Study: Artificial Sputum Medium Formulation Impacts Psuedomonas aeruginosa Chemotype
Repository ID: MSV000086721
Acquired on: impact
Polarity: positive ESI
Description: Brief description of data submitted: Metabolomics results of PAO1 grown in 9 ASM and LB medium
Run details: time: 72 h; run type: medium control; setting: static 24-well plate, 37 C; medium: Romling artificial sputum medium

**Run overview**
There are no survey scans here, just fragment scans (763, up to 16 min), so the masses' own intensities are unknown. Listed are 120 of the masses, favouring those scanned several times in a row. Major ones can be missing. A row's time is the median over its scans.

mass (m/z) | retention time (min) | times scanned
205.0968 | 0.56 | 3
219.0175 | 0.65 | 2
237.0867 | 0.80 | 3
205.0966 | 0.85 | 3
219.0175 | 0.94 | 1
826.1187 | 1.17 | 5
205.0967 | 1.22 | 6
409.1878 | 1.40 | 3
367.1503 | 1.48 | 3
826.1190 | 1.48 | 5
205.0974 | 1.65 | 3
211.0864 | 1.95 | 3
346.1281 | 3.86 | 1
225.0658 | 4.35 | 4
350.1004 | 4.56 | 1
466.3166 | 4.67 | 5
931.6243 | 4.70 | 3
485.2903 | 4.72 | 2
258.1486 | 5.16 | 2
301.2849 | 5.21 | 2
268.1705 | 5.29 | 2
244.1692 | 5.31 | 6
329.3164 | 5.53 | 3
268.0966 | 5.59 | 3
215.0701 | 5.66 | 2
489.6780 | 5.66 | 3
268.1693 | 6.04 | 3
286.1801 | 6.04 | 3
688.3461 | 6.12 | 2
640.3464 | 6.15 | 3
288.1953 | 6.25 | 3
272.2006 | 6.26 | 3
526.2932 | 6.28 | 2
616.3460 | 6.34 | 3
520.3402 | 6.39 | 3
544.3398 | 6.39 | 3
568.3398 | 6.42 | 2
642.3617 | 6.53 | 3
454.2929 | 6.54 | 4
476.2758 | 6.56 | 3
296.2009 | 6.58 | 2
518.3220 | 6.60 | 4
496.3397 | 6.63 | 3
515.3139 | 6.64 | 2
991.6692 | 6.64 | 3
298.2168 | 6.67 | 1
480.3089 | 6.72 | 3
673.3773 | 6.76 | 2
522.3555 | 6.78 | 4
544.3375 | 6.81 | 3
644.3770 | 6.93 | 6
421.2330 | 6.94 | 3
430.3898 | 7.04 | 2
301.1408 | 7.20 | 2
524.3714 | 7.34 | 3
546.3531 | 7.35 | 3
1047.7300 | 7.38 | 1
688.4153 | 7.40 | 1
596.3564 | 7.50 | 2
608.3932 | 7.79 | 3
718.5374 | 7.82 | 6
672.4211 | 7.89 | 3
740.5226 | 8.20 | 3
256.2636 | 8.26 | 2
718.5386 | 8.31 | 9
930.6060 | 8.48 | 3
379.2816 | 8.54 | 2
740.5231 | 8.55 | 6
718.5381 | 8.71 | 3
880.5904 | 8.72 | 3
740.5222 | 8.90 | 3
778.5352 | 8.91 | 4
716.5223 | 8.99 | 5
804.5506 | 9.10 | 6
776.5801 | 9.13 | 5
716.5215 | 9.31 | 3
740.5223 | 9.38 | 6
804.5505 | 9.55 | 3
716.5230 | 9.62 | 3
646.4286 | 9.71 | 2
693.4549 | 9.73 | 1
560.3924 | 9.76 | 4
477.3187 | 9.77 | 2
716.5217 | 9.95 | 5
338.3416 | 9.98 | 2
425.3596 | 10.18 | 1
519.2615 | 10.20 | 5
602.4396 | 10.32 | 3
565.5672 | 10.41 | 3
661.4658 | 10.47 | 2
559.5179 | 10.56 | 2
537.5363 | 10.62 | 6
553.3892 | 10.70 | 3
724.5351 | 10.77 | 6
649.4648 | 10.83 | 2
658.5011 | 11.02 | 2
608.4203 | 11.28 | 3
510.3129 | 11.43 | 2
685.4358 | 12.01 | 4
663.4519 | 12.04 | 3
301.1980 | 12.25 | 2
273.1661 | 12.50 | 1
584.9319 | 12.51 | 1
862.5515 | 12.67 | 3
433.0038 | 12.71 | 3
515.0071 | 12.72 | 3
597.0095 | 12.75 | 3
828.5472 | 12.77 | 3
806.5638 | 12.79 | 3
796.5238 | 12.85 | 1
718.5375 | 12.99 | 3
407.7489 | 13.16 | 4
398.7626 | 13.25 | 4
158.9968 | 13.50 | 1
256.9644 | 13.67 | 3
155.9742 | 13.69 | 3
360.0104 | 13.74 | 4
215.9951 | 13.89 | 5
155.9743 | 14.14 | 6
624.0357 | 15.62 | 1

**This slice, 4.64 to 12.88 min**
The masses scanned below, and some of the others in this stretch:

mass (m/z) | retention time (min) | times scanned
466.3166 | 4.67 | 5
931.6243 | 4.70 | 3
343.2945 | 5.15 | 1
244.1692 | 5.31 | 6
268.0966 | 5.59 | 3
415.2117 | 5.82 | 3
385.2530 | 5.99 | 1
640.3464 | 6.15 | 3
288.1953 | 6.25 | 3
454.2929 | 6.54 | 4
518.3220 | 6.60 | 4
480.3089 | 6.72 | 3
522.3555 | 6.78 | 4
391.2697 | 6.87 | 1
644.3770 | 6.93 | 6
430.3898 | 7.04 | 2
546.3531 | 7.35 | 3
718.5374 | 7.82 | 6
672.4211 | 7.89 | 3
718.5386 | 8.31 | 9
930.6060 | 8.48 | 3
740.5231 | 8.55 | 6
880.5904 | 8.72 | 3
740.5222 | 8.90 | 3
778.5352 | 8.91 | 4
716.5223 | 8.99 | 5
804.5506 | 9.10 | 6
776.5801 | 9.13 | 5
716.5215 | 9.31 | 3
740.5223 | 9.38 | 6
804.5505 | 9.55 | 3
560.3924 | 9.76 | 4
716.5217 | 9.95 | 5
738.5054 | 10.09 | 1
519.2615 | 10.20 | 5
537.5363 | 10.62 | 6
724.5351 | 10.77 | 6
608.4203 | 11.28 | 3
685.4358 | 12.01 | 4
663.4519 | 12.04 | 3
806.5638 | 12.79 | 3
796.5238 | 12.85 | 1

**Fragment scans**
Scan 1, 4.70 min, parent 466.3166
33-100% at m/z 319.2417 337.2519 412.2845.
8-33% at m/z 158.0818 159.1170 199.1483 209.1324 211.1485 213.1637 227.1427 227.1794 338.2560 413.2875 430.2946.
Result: [M+H]+ of glycocholic acid (C26H43NO6); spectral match. CC(CCC(O)=NCC(=O)O)C1CCC2C3C(O)CC4CC(O)CCC4(C)C3CC(O)C12C The isomer glycohyocholic acid (CC(CCC(=O)NCC(=O)O)C1CCC2C3C(O)C(O)C4CC(O)CCC4(C)C3CCC12C) fits about as well. (Lipids and lipid-like molecules > Steroids and steroid derivatives).
Peak assignments: 158.0818: C7H12NO3+; 159.1170: C12H15+; 199.1483: C15H19+; 209.1324: C16H17+; 211.1485: C16H19+; 213.1637: C16H21+; 227.1427: C16H19O+; 227.1794: C17H23+; 319.2417: C24H31+; 337.2519: C24H33O+; 412.2845: C26H38NO3+ (3 H2O lost); 430.2946: C26H40NO4+ (2 H2O lost)

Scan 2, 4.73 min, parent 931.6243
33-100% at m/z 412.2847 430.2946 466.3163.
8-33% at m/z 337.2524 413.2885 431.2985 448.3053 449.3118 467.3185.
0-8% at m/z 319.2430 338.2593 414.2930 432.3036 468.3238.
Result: Comes out with scan 1, and together they fit one molecule, C26H43NO6, as [M+H]+ there and [2M+H]+ here. That would make the ion C52H87N2O12+.
Peak assignments: 337.2524: C24H33O+; 412.2847: C26H38NO3+; 430.2946: C26H40NO4+; 448.3053: C26H42NO5+; 449.3118: C23H45O8+; 466.3163: C26H44NO6+

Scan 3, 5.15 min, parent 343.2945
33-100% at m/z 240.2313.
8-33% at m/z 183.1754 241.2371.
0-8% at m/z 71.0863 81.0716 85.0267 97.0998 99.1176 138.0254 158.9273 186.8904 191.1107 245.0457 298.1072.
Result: Ion formula C19H39N2O3+; adduct and structure open. A better scan would help confirm this. (p = 0.95).
Peak assignments: 240.2313: C15H30NO+

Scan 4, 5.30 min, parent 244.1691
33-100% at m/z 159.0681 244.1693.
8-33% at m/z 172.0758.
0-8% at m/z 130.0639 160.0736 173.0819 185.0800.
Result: C16H21NO, seen as [M+H]+; assigned to HHQ, CCCCCCCc1cc(=O)c2ccccc2[nH]1. (p = 1.00). Likely class: Quinolines and derivatives.
Possible structures for C16H21NO [M+H]+ (probability): HHQ, CCCCCCCc1cc(=O)c2ccccc2[nH]1 1.00; other 0.00
Peak assignments: 159.0681: C10H9NO+•; 172.0758: C11H10NO+ (piece *CCc1cc(=O)c2ccccc2[nH]1); 244.1693: C16H22NO+ (precursor)

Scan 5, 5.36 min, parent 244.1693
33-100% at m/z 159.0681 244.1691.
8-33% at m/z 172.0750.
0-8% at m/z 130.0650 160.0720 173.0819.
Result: C16H21NO, seen as [M+H]+; assigned to HHQ, CCCCCCCc1cc(=O)c2ccccc2[nH]1. (p = 1.00). Likely class: Quinolines and derivatives.
Possible structures for C16H21NO [M+H]+ (probability): HHQ, CCCCCCCc1cc(=O)c2ccccc2[nH]1 1.00; other 0.00
Peak assignments: 159.0681: C10H9NO+•; 172.0750: C11H10NO+ (piece *CCc1cc(=O)c2ccccc2[nH]1); 244.1691: C16H22NO+ (precursor)

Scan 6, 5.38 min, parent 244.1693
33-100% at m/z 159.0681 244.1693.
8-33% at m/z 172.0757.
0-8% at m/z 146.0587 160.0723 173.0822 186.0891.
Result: C16H21NO, seen as [M+H]+; assigned to HHQ, CCCCCCCc1cc(=O)c2ccccc2[nH]1. (p = 1.00). Likely class: Quinolines and derivatives.
Possible structures for C16H21NO [M+H]+ (probability): HHQ, CCCCCCCc1cc(=O)c2ccccc2[nH]1 1.00; other 0.00
Peak assignments: 159.0681: C10H9NO+•; 172.0757: C11H10NO+ (piece *CCc1cc(=O)c2ccccc2[nH]1); 244.1693: C16H22NO+ (precursor)

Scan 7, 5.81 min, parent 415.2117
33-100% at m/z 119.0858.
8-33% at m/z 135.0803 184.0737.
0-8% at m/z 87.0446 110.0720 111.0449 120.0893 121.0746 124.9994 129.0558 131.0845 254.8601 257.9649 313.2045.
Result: Ion formula C24H31O6+; adduct and structure open. (p = 0.98).
Peak assignments: 119.0858: C9H11+; 135.0803: C9H11O+

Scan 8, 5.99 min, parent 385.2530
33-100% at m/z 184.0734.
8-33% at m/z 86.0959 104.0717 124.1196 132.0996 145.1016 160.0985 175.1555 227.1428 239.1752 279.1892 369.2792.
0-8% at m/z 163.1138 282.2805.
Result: By mass alone: 145.1016 C11H13+, 86.0959 C5H12N+.

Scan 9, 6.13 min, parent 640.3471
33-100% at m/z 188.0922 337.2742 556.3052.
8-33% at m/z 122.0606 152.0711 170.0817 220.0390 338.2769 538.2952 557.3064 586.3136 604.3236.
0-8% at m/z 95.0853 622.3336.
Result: Likely formula C29H54NO12P ([M+H]+, ion C29H55NO12P+). (p = 0.96). Likely class: Glycerophospholipids.
Possible structures for C29H54NO12P [M+H]+ (probability): CCCCCC=CCC=CCCCCCCCC(=O)OCC(O)COP(=O)(O)OCCNCC1(O)OCC(O)C(O)C1O 0.44; CCCCCC=CCC=CCCCCCCCC(=O)OC(CO)COP(=O)(O)OCCNCC1(O)OCC(O)C(O)C1O 0.27; Hexosyl LPE 18:2, CCCCCC=CCC=CCCCCCCCC(=O)OC(CO)COP(=O)(O)OCCNC1OC(CO)C(O)C(O)C1O 0.06; other 0.23
Peak assignments: 95.0853: C7H11+; 122.0606: C7H8NO+; 152.0711: C8H10NO2+; 170.0817: C8H12NO3+; 188.0922: C8H14NO4+; 337.2742: C21H37O3+; 538.2952: C28H45NO7P+; 556.3052: C28H47NO8P+; 586.3136: C29H49NO9P+ (3 H2O lost); 604.3236: C29H51NO10P+ (2 H2O lost); 622.3336: C29H53NO11P+ (H2O lost)

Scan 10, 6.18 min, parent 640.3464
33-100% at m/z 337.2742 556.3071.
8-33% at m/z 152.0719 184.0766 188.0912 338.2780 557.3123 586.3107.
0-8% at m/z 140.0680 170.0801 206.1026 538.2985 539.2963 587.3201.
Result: Likely formula C29H54NO12P ([M+H]+, ion C29H55NO12P+). (p = 0.94). Likely class: Glycerophospholipids.
Possible structures for C29H54NO12P [M+H]+ (probability): CCCCCC=CCC=CCCCCCCCC(=O)OCC(O)COP(=O)(O)OCCNCC1(O)OCC(O)C(O)C1O 0.44; CCCCCC=CCC=CCCCCCCCC(=O)OC(CO)COP(=O)(O)OCCNCC1(O)OCC(O)C(O)C1O 0.27; Hexosyl LPE 18:2, CCCCCC=CCC=CCCCCCCCC(=O)OC(CO)COP(=O)(O)OCCNC1OC(CO)C(O)C(O)C1O 0.06; other 0.23
Peak assignments: 184.0766: C12H10NO+; 188.0912: C8H14NO4+; 206.1026: C8H16NO5+; 337.2742: C21H37O3+; 539.2963: C25H48O10P+; 587.3201: C26H52O12P+ (C3H3N lost)

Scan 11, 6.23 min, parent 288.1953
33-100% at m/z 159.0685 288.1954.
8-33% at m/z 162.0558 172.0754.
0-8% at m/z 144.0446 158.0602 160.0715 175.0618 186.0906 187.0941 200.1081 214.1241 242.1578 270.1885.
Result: Ion formula C18H26NO2+; adduct and structure open. (p = 1.00). Likely class: Quinolines and derivatives.
Peak assignments: 144.0446: C9H6NO+; 158.0602: C10H8NO+; 159.0685: C10H9NO+•; 162.0558: C9H8NO2+; 172.0754: C11H10NO+; 186.0906: C12H12NO+; 200.1081: C13H14NO+ (C5H12O lost); 288.1954: C18H26NO2+ (precursor)

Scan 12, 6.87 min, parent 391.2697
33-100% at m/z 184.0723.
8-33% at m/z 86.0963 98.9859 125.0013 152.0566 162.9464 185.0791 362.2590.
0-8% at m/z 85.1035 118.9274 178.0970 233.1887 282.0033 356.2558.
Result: By mass alone: 86.0963 C5H12N+.

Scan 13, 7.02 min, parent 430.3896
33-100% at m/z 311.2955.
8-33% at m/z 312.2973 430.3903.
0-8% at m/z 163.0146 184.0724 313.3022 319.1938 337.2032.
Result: Formula candidates: C25H52NO4+ 0.33.

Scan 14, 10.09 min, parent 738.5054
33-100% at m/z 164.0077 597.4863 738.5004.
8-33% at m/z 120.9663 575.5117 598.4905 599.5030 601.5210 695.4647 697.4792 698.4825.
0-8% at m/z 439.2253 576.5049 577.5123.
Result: Likely formula C39H74NO8P ([M+Na]+, ion C39H74NNaO8P+). (p = 0.94). Likely class: Glycerophospholipids.
Peak assignments: 164.0077: C2H8NNaO4P+; 599.5030: C37H68NaO4+; 695.4647: C37H69NaO8P+ (C2H5N lost); 738.5004: C39H74NNaO8P+ (precursor)

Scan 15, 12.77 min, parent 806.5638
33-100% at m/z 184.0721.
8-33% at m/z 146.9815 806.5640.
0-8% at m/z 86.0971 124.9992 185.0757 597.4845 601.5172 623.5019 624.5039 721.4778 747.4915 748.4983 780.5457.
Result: Ion formula C46H81NO8P+; adduct and structure open. A better scan would help confirm this.

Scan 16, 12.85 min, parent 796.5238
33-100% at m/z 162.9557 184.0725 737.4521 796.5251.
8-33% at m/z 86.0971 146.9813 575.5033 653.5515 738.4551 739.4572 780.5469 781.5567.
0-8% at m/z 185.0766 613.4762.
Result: Probably PC 34:2, C42H80NO8P, as [M+K]+. (p = 0.89).
Peak assignments: 86.0971: C5H12N+; 162.9557: C2H5KO4P+; 575.5033: C37H67O4+; 737.4521: C39H71KO8P+ (C3H9N lost); 796.5251: C42H80KNO8P+ (precursor)

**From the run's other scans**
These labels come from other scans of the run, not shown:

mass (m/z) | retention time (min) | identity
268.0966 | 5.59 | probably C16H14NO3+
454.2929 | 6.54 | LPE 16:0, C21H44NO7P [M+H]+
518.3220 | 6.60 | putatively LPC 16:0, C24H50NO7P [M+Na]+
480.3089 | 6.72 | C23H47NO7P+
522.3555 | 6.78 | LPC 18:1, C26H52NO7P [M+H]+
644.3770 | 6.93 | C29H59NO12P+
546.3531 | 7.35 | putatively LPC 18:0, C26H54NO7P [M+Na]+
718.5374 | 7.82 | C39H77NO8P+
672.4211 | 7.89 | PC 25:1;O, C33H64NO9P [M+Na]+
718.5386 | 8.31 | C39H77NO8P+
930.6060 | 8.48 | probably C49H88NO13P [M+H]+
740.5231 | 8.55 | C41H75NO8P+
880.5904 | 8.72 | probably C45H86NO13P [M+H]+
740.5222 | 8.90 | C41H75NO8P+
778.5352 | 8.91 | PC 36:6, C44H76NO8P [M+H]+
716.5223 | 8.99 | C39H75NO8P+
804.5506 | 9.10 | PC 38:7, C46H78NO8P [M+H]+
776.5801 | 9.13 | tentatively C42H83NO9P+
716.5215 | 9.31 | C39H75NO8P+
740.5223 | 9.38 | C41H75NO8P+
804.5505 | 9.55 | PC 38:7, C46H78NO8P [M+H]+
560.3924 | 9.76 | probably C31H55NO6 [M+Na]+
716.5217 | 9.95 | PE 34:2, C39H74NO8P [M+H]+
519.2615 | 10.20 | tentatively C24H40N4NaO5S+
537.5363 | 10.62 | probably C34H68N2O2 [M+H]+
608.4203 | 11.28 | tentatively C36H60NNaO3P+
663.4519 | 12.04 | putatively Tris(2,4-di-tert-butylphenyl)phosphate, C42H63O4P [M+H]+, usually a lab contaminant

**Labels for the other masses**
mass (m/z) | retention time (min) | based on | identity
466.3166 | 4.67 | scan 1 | putatively glycocholic acid or an isomer, C26H43NO6 [M+H]+
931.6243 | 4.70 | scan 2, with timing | probably [2M+H]+ of the molecule that gives 466.3166 (putatively glycocholic acid or an isomer)
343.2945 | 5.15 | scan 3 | probably C19H39N2O3+
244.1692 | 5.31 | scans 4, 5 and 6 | HHQ, C16H21NO [M+H]+
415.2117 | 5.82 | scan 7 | C24H31O6+
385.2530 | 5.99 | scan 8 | no label
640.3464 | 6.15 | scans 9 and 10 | probably C29H54NO12P [M+H]+
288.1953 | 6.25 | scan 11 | C18H26NO2+
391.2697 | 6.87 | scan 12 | no label
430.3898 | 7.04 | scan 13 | no label
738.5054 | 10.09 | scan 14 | probably C39H74NO8P [M+Na]+
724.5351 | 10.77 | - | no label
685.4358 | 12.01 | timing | probably [M+Na]+ of the molecule that gives 663.4519 (putatively Tris(2,4-di-tert-butylphenyl)phosphate), usually a lab contaminant
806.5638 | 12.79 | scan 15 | probably C46H81NO8P+
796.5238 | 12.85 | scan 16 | likely PC 34:2, C42H80NO8P [M+K]+

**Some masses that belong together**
- At 4.67 min, 2 masses probably come from one molecule, putatively glycocholic acid or an isomer (C26H43NO6): 466.3166 [M+H]+ and 931.6243 [2M+H]+.
- At 12.04 min, 2 masses probably come from one molecule, putatively Tris(2,4-di-tert-butylphenyl)phosphate (C42H63O4P), usually a lab contaminant: 663.4519 [M+H]+ and 685.4358 [M+Na]+.